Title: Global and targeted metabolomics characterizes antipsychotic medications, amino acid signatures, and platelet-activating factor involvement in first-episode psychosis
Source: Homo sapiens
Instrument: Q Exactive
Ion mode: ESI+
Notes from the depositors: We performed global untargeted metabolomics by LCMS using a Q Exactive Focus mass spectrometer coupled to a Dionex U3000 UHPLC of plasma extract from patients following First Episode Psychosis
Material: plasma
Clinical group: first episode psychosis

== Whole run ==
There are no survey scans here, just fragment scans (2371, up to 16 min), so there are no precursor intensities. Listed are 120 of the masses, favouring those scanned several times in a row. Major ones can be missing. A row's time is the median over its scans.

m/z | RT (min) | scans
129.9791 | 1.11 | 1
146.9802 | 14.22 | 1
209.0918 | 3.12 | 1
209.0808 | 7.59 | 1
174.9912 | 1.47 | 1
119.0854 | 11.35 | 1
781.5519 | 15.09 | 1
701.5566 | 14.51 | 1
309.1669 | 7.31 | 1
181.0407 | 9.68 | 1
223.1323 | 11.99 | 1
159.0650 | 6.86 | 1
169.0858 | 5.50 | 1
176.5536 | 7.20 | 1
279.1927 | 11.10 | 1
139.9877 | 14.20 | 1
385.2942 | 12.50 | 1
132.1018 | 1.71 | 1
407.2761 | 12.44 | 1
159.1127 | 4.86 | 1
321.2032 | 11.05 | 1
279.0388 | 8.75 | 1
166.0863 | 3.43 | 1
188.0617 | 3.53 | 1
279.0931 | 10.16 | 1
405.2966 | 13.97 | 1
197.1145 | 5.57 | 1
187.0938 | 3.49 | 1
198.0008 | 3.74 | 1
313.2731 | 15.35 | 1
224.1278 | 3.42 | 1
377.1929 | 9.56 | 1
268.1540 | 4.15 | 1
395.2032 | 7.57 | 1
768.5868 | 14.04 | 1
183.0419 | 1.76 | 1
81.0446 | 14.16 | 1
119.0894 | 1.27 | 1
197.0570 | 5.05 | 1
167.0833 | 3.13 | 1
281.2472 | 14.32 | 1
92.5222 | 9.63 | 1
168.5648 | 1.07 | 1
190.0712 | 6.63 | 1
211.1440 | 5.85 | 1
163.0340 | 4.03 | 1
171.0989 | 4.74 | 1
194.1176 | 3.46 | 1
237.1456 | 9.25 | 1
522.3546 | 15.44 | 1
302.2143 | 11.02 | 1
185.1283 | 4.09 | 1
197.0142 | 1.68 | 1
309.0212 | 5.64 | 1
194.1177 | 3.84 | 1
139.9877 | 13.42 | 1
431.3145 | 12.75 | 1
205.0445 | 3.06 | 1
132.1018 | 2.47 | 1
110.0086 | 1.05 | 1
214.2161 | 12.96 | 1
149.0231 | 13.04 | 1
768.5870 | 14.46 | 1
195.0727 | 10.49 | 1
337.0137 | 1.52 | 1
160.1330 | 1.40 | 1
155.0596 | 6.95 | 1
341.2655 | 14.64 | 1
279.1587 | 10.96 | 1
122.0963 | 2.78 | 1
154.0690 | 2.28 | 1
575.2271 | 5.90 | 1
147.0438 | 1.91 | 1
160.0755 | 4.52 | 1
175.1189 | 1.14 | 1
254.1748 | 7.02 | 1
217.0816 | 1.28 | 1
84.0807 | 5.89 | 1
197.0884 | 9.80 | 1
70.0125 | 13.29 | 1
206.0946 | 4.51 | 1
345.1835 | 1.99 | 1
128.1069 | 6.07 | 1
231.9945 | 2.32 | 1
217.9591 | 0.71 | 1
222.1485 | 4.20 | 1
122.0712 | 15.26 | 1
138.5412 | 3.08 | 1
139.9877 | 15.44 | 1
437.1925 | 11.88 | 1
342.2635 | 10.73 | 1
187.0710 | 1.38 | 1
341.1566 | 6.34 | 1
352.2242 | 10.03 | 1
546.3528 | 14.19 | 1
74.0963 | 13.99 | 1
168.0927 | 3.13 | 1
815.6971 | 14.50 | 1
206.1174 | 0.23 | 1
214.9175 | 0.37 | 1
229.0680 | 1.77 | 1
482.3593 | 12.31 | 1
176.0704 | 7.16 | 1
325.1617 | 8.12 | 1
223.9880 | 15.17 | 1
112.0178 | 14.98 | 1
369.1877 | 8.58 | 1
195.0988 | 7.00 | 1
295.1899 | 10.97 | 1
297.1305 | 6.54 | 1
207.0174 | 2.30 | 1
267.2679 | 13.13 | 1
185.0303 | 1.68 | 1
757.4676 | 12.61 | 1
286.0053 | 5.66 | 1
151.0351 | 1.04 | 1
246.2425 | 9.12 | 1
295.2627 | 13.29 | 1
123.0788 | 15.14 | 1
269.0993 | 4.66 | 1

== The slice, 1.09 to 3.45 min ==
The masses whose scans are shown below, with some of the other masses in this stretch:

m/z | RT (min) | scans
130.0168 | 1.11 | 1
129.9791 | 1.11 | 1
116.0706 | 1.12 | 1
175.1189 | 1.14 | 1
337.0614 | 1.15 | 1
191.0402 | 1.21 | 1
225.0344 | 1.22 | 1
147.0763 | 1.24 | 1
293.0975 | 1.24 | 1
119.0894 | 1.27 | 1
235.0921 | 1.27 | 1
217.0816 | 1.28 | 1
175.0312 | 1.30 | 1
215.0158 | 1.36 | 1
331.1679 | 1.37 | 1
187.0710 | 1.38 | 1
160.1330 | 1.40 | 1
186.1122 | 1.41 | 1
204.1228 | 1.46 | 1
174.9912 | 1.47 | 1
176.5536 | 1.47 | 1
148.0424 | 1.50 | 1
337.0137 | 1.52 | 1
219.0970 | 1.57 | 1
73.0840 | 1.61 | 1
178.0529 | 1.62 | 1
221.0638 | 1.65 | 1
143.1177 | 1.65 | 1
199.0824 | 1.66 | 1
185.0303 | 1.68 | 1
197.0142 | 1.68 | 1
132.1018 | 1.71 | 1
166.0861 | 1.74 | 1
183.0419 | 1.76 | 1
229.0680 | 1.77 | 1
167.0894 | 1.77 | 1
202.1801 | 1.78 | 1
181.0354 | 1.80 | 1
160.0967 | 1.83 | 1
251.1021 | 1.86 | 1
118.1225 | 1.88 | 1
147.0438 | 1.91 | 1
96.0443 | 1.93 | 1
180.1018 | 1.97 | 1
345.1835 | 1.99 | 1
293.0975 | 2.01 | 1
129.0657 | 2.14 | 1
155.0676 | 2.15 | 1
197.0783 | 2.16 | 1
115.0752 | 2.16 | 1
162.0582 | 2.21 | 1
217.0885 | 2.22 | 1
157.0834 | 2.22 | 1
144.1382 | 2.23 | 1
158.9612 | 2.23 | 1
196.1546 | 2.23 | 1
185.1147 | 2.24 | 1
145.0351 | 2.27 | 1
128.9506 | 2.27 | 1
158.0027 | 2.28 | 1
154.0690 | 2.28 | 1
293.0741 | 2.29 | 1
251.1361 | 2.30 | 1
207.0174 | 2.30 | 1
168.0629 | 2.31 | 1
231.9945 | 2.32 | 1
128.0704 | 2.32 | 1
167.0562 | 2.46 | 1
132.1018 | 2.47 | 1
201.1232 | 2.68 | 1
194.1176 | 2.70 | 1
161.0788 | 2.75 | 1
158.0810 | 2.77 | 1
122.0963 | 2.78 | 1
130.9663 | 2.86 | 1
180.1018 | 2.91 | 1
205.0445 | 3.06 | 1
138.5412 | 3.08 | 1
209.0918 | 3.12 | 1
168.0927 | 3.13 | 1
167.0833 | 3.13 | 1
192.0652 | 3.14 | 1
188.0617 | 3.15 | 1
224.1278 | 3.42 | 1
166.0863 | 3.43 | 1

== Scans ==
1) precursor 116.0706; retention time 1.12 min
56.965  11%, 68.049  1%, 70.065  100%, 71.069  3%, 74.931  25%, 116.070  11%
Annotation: Composition C5H10NO2+; not identified further. Likely class: Carboxylic acids and derivatives. May be an in-source fragment.
Assigned peaks: 116.070 C5H10NO2+ (precursor); 70.065 C4H8N+ (CH2O2 lost)

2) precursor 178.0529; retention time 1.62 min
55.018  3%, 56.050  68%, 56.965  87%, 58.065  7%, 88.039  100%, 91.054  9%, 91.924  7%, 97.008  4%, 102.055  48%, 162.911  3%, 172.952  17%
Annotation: Composition C6H12NO3S+; not identified further. Likely class: Carboxylic acids and derivatives.
Candidates for C6H12NO3S [M]+, with the chance of each: C[S+](C=O)CCC(N)C(=O)O (in silico) (0.16); not listed (0.84)
Assigned peaks: 102.055 C4H8NO2+ (C2H4OS lost); 88.039 C3H6NO2+ (C3H6OS lost); 58.065 C3H8N+; 56.050 C3H6N+

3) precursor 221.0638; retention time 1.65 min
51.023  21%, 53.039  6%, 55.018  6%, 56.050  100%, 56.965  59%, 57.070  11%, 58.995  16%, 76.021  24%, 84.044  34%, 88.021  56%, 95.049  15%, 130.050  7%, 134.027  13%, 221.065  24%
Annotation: C7H10N4NaO3+; most likely C7H10N4O3 as [M+Na]+. No structure assigned. This ion alone may not settle the call.
Assigned peaks: 221.065 C7H10N4NaO3+ (precursor); 130.050 C5H8NO3+ (C2H2N3Na lost); 84.044 C4H6NO+; 57.070 C4H9+; 56.050 C3H6N+; 55.018 C3H3O+; 53.039 C4H5+; 51.023 C4H3+

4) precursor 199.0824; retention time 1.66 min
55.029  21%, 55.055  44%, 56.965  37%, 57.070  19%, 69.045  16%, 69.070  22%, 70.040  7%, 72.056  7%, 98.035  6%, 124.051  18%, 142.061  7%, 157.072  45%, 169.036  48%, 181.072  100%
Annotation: Comes out with scan 3, and together they fit one molecule, C7H10N4O3, as [M+Na]+ there and [M+H]+ here. That would make the ion C7H11N4O3+.
Candidates for C7H10N4O3 [M+H]+, with the chance of each: 5-Acetylamino-6-amino-3-methyluracil, CC(=O)Nc1c(N)[nH]c(=O)n(C)c1=O (0.22); 6-amino-5[N-methylformylamino]-1-methyluracil, CC(=O)Nc1c(O)nc(=O)n(C)c1N (0.05); not listed (0.73)
Assigned peaks: 181.072 C7H9N4O2+ (H2O lost); 169.036 C5H5N4O3+ (C2H6 lost); 157.072 C5H9N4O2+ (C2H2O lost); 142.061 C5H8N3O2+ (C2H3NO lost); 124.051 C5H6N3O+ (C2H5NO2 lost); 98.035 C3H4N3O+; 69.070 C5H9+; 69.045 C3H5N2+; 57.070 C4H9+; 55.055 C4H7+; 55.029 C2H3N2+

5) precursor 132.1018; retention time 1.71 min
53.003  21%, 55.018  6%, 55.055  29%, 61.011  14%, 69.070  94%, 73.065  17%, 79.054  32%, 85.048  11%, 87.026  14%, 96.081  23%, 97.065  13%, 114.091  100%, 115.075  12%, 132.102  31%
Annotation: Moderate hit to Aminocaproic acid, NCCCCCC(=O)O; C6H13NO2 as [M+H]+. The formula is firmer than the structure. Compound class: Lipids and lipid-like molecules > Fatty Acyls.
Assigned peaks: 132.102 C6H14NO2+ (precursor); 115.075 C6H11O2+ (NH3 lost); 114.091 C6H12NO+ (H2O lost); 97.065 C6H9O+ (H2O + NH3 lost); 96.081 C6H10N+ (2 H2O lost); 79.054 C6H7+ (2 H2O + NH3 lost); 73.065 C4H9O+ (C2H5NO lost); 69.070 C5H9+ (CH5NO2 lost); 55.055 C4H7+ (C2H7NO2 lost)

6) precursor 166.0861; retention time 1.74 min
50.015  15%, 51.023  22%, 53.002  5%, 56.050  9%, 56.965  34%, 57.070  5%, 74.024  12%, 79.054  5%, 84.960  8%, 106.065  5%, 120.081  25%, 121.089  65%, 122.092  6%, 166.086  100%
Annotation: C9H12NO2+; most likely C9H11NO2 as [M+H]+. No structure assigned. Likely class: Pyridines and derivatives.
Assigned peaks: 166.086 C9H12NO2+ (precursor); 121.089 C8H11N+•; 120.081 C8H10N+ (CH2O2 lost); 106.065 C7H8N+ (C2H4O2 lost); 79.054 C6H7+ (C3H5NO2 lost); 74.024 C2H4NO2+ (C7H8 lost); 57.070 C4H9+; 56.050 C3H6N+; 53.002 C3HO+; 51.023 C4H3+; 50.015 C4H2+•

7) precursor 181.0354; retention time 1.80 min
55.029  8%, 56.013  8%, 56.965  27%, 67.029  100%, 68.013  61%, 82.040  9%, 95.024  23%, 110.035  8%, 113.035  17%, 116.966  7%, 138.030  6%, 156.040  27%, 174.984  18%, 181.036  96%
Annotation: C6H5N4O3+; most likely C6H4N4O3 as [M+H]+. No structure assigned.
Candidates for C6H4N4O3 [M+H]+, with the chance of each: Violapterin, Oc1cnc2c(O)nc(O)nc2n1 (0.24); O=c1cnc2[nH]c(=O)[nH]c(=O)c2[nH]1 (0.06); 3-methylpurine-2,6,8-trione, Cn1c(=O)[nH]c(=O)c2c1=NC(=O)N=2 (0.03); not listed (0.67)
Assigned peaks: 181.036 C6H5N4O3+ (precursor); 138.030 C5H4N3O2+ (HNCO lost); 113.035 C4H5N2O2+ (C2N2O lost); 110.035 C4H4N3O+ (C2HNO2 lost); 95.024 C4H3N2O+ (C2H2N2O2 lost); 82.040 C3H4N3+ (C3HNO3 lost); 68.013 C3H2NO+; 67.029 C3H3N2+; 56.013 C2H2NO+; 55.029 C2H3N2+

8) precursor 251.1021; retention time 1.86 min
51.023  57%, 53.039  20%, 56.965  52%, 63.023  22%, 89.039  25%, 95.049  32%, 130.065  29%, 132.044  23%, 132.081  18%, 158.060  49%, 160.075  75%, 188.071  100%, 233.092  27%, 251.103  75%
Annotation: C12H15N2O4+; most likely C12H14N2O4 as [M+H]+. No structure assigned.
Candidates for C12H14N2O4 [M+H]+, with the chance of each: NC(CC12OCOC1Nc1ccccc12)C(=O)O (0.25); NC(CC1(CO)C(=O)Nc2ccccc21)C(=O)O (in silico) (0.03); not listed (0.72)
Assigned peaks: 251.103 C12H15N2O4+ (precursor); 233.092 C12H13N2O3+ (H2O lost); 188.071 C11H10NO2+ (CH5NO2 lost); 160.075 C10H10NO+ (C2H5NO3 lost); 158.060 C10H8NO+ (C2H7NO3 lost); 132.081 C9H10N+; 132.044 C8H6NO+; 130.065 C9H8N+; 95.049 C6H7O+; 89.039 C7H5+; 63.023 C5H3+; 53.039 C4H5+; 51.023 C4H3+

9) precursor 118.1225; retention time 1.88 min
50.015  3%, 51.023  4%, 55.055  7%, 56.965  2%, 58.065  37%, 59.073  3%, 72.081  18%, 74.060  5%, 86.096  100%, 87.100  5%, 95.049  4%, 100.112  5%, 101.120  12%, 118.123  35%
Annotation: Composition C6H16NO+; not identified further.
Candidates for C6H15NO [M+H]+, with the chance of each: N,N-diethylethanamine oxide, CC[N+]([O-])(CC)CC (0.10); not listed (0.90)
Assigned peaks: 118.123 C6H16NO+ (precursor); 100.112 C6H14N+ (H2O lost); 86.096 C5H12N+ (CH4O lost); 74.060 C3H8NO+ (C3H8 lost); 72.081 C4H10N+ (C2H6O lost); 58.065 C3H8N+ (C3H8O lost); 55.055 C4H7+

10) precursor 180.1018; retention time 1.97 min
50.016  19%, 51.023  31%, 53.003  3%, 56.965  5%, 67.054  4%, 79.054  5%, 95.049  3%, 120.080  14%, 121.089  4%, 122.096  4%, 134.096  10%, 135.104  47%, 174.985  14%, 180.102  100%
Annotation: Composition C10H14NO2+; not identified further.
Candidates for C10H14NO2 [M]+, with the chance of each: 2-(2,4,6-trimethylpyridin-1-ium-1-yl)acetic acid, Cc1cc(C)[n+](CC(=O)O)c(C)c1 (0.39); not listed (0.61)
Assigned peaks: 180.102 C10H14NO2+ (precursor); 135.104 C9H13N+•; 134.096 C9H12N+ (CH2O2 lost); 122.096 C8H12N+ (C2H2O2 lost); 120.080 C8H10N+ (C2H4O2 lost); 95.049 C6H7O+ (C4H7NO lost); 79.054 C6H7+; 67.054 C5H7+; 53.003 C3HO+; 51.023 C4H3+; 50.016 C4H2+•

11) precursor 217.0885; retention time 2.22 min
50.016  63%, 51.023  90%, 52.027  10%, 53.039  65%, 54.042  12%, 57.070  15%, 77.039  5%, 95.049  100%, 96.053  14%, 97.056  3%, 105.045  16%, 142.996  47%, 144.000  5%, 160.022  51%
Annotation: Tentative formulas, best first: C10H17O3S+ 0.21. By mass alone: 95.049 C6H7O+, 57.070 C4H9+, 53.039 C4H5+, 51.023 C4H3+.

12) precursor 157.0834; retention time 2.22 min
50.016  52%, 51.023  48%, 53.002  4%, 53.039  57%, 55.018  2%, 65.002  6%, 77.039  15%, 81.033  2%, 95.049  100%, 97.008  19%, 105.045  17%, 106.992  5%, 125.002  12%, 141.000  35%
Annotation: Tentative composition C6H14NaO3+. This spectrum alone may not be enough to confirm it.

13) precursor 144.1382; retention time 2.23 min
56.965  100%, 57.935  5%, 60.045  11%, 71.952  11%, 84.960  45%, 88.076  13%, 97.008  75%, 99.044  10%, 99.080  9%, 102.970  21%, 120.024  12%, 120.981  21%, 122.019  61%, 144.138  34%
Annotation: Tentative composition C8H18NO+. This spectrum alone may not be enough to confirm it. Much of the strong signal is not assigned to this ion.

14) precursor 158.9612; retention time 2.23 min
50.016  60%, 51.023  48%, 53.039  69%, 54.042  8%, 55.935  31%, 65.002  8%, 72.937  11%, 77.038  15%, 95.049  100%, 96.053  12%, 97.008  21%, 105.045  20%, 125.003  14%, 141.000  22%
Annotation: Reads as iron adduct ion (FeC3H5NO3+). This scan alone may not settle the call.

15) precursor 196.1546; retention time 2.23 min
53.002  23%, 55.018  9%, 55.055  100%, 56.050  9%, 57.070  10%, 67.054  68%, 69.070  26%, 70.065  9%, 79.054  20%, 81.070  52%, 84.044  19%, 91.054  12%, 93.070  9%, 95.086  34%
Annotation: Unknown.

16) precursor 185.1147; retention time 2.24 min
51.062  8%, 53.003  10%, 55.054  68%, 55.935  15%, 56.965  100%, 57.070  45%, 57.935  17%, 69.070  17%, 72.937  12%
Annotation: By mass alone: 57.070 C4H9+.

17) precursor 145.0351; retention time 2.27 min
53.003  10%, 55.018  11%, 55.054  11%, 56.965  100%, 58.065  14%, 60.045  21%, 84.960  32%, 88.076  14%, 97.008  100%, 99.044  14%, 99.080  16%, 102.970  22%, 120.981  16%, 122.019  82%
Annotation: By mass alone: 99.044 C5H7O2+.

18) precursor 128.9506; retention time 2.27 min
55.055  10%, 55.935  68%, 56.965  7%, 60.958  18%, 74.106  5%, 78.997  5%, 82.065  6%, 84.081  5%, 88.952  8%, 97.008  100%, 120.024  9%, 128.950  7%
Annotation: Reads as iron adduct ion (FeC2H3NO2+).

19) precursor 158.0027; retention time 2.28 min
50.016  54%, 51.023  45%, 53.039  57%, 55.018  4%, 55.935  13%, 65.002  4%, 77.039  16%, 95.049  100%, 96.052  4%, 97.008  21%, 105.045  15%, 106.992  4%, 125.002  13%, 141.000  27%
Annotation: No confident match or formula.

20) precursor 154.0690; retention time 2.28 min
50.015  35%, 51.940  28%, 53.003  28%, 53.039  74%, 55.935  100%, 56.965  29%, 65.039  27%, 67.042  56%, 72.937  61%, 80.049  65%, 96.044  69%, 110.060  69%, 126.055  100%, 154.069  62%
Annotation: Composition C7H9N2O2+; not identified further. Likely class: Pyridines and derivatives. What was isolated is the M+1 isotope of that ion.

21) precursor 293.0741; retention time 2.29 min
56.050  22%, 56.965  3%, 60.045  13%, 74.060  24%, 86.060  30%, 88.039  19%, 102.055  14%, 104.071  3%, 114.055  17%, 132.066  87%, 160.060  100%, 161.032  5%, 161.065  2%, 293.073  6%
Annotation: Tentative composition C11H14N2NaO6+. This spectrum alone may not be enough to confirm it.
Assigned peaks: 293.073 C11H14N2NaO6+ (precursor); 161.032 C6H6N2NaO2+; 160.060 C6H10NO4+; 132.066 C5H10NO3+; 114.055 C5H8NO2+; 102.055 C4H8NO2+; 88.039 C3H6NO2+; 86.060 C4H8NO+; 74.060 C3H8NO+; 60.045 C2H6NO+; 56.050 C3H6N+

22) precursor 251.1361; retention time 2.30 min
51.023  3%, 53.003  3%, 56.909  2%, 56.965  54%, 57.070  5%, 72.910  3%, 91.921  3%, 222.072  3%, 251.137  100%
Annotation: Composition C11H20N2NaO3+; not identified further. This ion alone may not settle the call.

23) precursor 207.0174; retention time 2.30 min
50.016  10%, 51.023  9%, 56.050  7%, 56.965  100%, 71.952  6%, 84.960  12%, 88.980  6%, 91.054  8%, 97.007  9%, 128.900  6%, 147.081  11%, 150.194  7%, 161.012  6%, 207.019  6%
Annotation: Reads as calcium adduct ion (CaC5H11O6+).

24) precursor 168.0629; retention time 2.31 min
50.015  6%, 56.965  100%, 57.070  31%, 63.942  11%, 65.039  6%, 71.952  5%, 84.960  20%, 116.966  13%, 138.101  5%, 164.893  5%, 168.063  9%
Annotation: By mass alone: 57.070 C4H9+.

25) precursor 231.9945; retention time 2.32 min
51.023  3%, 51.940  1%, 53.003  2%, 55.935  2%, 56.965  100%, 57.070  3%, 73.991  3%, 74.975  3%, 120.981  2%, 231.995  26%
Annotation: Reads as inorganic or metal-containing ion.

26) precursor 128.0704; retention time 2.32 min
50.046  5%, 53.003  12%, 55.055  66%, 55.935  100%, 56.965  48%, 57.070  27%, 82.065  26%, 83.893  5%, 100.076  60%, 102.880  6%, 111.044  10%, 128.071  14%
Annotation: Composition C6H10NO2+; not identified further.
Assigned peaks: 128.071 C6H10NO2+ (precursor); 111.044 C6H7O2+ (NH3 lost); 100.076 C5H10NO+ (CO lost); 82.065 C5H8N+ (CH2O2 lost); 57.070 C4H9+ (C2HNO2 lost); 55.055 C4H7+ (C2H3NO2 lost); 53.003 C3HO+ (C3H9NO lost)

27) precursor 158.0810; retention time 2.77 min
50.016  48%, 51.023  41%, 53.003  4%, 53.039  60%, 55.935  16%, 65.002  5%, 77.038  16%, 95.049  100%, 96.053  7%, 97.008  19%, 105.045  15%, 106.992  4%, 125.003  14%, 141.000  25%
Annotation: Composition C7H12NO3+; not identified further.
Assigned peaks: 95.049 C6H7O+ (CH5NO2 lost); 77.038 C6H5+; 65.002 C4HO+; 53.039 C4H5+; 53.003 C3HO+; 51.023 C4H3+; 50.016 C4H2+•

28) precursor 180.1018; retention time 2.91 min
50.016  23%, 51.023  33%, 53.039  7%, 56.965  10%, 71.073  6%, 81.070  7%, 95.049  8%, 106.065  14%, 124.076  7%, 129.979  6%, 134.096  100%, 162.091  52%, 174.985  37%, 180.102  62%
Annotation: Tentatively N-Methylphenylalanine, CNC(Cc1ccccc1)C(=O)O (C10H13NO2, [M+H]+).
Candidates for C10H13NO2 [M+H]+, with the chance of each: N-Methylphenylalanine, CNC(Cc1ccccc1)C(=O)O (0.53); not listed (0.47)
Assigned peaks: 180.102 C10H14NO2+ (precursor); 162.091 C10H12NO+ (H2O lost); 134.096 C9H12N+ (CH2O2 lost); 124.076 C7H10NO+ (C3H4O lost); 106.065 C7H8N+ (C3H6O2 lost); 95.049 C6H7O+ (C4H7NO lost); 81.070 C6H9+ (C4H5NO2 lost); 53.039 C4H5+; 51.023 C4H3+; 50.016 C4H2+•

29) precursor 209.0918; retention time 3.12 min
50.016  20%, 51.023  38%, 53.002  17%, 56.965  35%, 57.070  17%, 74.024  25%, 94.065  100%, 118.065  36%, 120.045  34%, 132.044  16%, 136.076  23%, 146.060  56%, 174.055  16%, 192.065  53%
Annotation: C10H12N2O3, [M+H]+: Kynurenine or an isomer (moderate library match). OC(=O)C(N)CC(=O)c1ccccc1N. Class: Organic oxygen compounds / Organooxygen compounds.
Assigned peaks: 192.065 C10H10NO3+ (NH3 lost); 174.055 C10H8NO2+ (H2O + NH3 lost); 146.060 C9H8NO+ (CH5NO2 lost); 136.076 C8H10NO+ (C2H3NO2 lost); 132.044 C8H6NO+ (C2H7NO2 lost); 120.045 C7H6NO+ (C3H7NO2 lost); 118.065 C8H8N+ (C2H5NO3 lost); 94.065 C6H8N+; 74.024 C2H4NO2+; 53.002 C3HO+

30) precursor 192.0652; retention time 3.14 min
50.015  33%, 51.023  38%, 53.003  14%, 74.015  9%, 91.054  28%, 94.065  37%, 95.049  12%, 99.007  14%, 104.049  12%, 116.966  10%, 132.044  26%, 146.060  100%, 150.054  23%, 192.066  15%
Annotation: Elutes with scan 29, and together they fit one molecule, C10H12N2O3, as [M+H]+ there and [M+H-NH3]+ here. That would make the ion C10H10NO3+.
Assigned peaks: 192.066 C10H10NO3+ (precursor); 150.054 C8H8NO2+ (C2H2O lost); 146.060 C9H8NO+ (CH2O2 lost); 132.044 C8H6NO+ (C2H4O2 lost); 104.049 C7H6N+ (C3H4O3 lost); 99.007 C4H3O3+ (C6H7N lost); 95.049 C6H7O+ (C4H3NO2 lost); 94.065 C6H8N+ (C4H2O3 lost); 91.054 C7H7+; 53.003 C3HO+; 51.023 C4H3+; 50.015 C4H2+•

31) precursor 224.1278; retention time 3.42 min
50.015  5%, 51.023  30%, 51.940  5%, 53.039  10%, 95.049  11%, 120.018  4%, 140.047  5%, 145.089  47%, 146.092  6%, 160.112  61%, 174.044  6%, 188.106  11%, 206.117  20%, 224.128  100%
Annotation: Composition C12H18NO3+; not identified further.
Assigned peaks: 224.128 C12H18NO3+ (precursor); 206.117 C12H16NO2+ (H2O lost); 160.112 C11H14N+ (CH2O2 + H2O lost); 145.089 C10H11N+•; 95.049 C6H7O+; 53.039 C4H5+; 51.023 C4H3+

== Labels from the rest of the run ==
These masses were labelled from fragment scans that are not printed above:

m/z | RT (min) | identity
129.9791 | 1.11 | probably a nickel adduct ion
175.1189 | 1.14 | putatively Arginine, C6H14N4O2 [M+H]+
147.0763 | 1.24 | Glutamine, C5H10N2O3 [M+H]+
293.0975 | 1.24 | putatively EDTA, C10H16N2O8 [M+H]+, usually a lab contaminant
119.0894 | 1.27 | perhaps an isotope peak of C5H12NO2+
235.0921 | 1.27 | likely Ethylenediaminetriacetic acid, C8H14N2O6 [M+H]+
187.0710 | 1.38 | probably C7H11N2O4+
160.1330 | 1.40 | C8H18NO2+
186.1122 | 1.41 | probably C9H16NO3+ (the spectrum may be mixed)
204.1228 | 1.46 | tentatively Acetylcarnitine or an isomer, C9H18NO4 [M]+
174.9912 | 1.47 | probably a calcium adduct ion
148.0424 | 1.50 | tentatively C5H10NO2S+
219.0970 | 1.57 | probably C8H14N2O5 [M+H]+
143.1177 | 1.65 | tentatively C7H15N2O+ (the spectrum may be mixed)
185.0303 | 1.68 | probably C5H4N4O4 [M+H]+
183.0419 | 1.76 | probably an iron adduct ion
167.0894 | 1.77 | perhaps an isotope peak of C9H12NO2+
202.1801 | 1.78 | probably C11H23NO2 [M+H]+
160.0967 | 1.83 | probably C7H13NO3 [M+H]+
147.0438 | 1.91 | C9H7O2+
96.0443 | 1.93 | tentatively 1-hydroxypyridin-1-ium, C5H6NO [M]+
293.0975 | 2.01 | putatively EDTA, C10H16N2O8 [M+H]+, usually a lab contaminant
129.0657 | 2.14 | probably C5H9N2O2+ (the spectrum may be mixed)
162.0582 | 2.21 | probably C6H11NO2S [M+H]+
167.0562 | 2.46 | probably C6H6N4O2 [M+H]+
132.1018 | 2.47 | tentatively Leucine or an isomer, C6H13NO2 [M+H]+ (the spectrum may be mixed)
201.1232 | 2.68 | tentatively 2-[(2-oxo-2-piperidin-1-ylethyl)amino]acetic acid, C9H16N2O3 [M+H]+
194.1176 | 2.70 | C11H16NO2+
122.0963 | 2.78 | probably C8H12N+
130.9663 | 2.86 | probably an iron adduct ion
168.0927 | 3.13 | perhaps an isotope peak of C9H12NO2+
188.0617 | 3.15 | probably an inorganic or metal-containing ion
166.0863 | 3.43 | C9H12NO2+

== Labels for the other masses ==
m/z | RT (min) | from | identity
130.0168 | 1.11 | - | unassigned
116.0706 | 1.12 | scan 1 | C5H10NO2+
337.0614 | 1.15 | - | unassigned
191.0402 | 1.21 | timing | probably [M+2Na-H]+ of the molecule that gives 147.0763 (Glutamine)
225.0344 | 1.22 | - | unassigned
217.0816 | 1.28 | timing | probably [M+H-H2O]+ of the molecule that gives 235.0921 (likely Ethylenediaminetriacetic acid)
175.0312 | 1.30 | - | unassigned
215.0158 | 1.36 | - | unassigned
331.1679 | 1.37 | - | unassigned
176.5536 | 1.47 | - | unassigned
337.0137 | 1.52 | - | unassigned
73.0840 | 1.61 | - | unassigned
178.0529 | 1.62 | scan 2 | C6H12NO3S+
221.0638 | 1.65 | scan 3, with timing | probably [M+Na]+ of the molecule that gives 199.0824 (C7H10N4O3)
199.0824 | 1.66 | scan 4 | probably C7H10N4O3 [M+H]+
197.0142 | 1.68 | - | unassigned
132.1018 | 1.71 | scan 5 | tentatively Aminocaproic acid or an isomer, C6H13NO2 [M+H]+
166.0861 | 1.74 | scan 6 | probably C9H11NO2 [M+H]+
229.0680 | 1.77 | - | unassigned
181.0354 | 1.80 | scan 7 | probably C6H4N4O3 [M+H]+
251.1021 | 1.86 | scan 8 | probably C12H14N2O4 [M+H]+
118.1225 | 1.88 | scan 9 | C6H16NO+
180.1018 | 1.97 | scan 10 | C10H14NO2+
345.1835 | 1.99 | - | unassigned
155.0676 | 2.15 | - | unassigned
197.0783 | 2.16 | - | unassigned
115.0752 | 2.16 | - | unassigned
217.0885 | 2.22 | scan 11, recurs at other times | unassigned (perhaps background, or a peak's tail)
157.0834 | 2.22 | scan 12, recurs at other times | tentatively C6H14NaO3+ (perhaps background, or a peak's tail)
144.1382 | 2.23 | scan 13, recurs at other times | tentatively C8H18NO+ (the spectrum may be mixed) (perhaps background, or a peak's tail)
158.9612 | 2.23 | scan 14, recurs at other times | probably an iron adduct ion (perhaps background, or a peak's tail)
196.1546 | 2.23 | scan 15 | unassigned
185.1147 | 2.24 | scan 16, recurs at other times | unassigned (perhaps background, or a peak's tail)
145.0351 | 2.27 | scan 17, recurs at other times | unassigned (perhaps background, or a peak's tail)
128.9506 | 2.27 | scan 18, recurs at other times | probably an iron adduct ion (perhaps background, or a peak's tail)
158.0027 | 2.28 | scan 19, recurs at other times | unassigned (perhaps background, or a peak's tail)
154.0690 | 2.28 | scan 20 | perhaps an isotope peak of C7H9N2O2+
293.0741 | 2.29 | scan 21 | tentatively C11H14N2NaO6+
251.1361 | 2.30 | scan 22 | probably C11H20N2NaO3+
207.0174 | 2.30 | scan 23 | probably a calcium adduct ion
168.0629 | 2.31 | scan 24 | unassigned
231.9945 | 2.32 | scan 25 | probably an inorganic or metal-containing ion
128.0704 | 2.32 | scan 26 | C6H10NO2+
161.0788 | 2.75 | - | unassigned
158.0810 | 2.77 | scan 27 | C7H12NO3+
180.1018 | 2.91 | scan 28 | tentatively N-Methylphenylalanine, C10H13NO2 [M+H]+
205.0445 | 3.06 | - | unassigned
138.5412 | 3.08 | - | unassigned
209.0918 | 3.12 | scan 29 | tentatively Kynurenine or an isomer, C10H12N2O3 [M+H]+
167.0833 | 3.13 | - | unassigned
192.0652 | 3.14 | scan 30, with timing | probably [M+H-NH3]+ of the molecule that gives 209.0918 (tentatively Kynurenine or an isomer)
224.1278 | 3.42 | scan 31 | C12H18NO3+

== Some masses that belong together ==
- At 1.24 min, 2 masses probably come from one molecule, Glutamine (C5H10N2O3): 147.0763 [M+H]+ and 191.0402 [M+2Na-H]+.
- At 1.27 min, 2 masses probably come from one molecule, likely Ethylenediaminetriacetic acid (C8H14N2O6): 235.0921 [M+H]+ and 217.0816 [M+H-H2O]+.
- At 1.66 min, 2 masses probably come from one molecule, C7H10N4O3: 199.0824 [M+H]+ and 221.0638 [M+Na]+.
- At 3.12 min, 2 masses probably come from one molecule, tentatively Kynurenine or an isomer (C10H12N2O3): 209.0918 [M+H]+ and 192.0652 [M+H-NH3]+.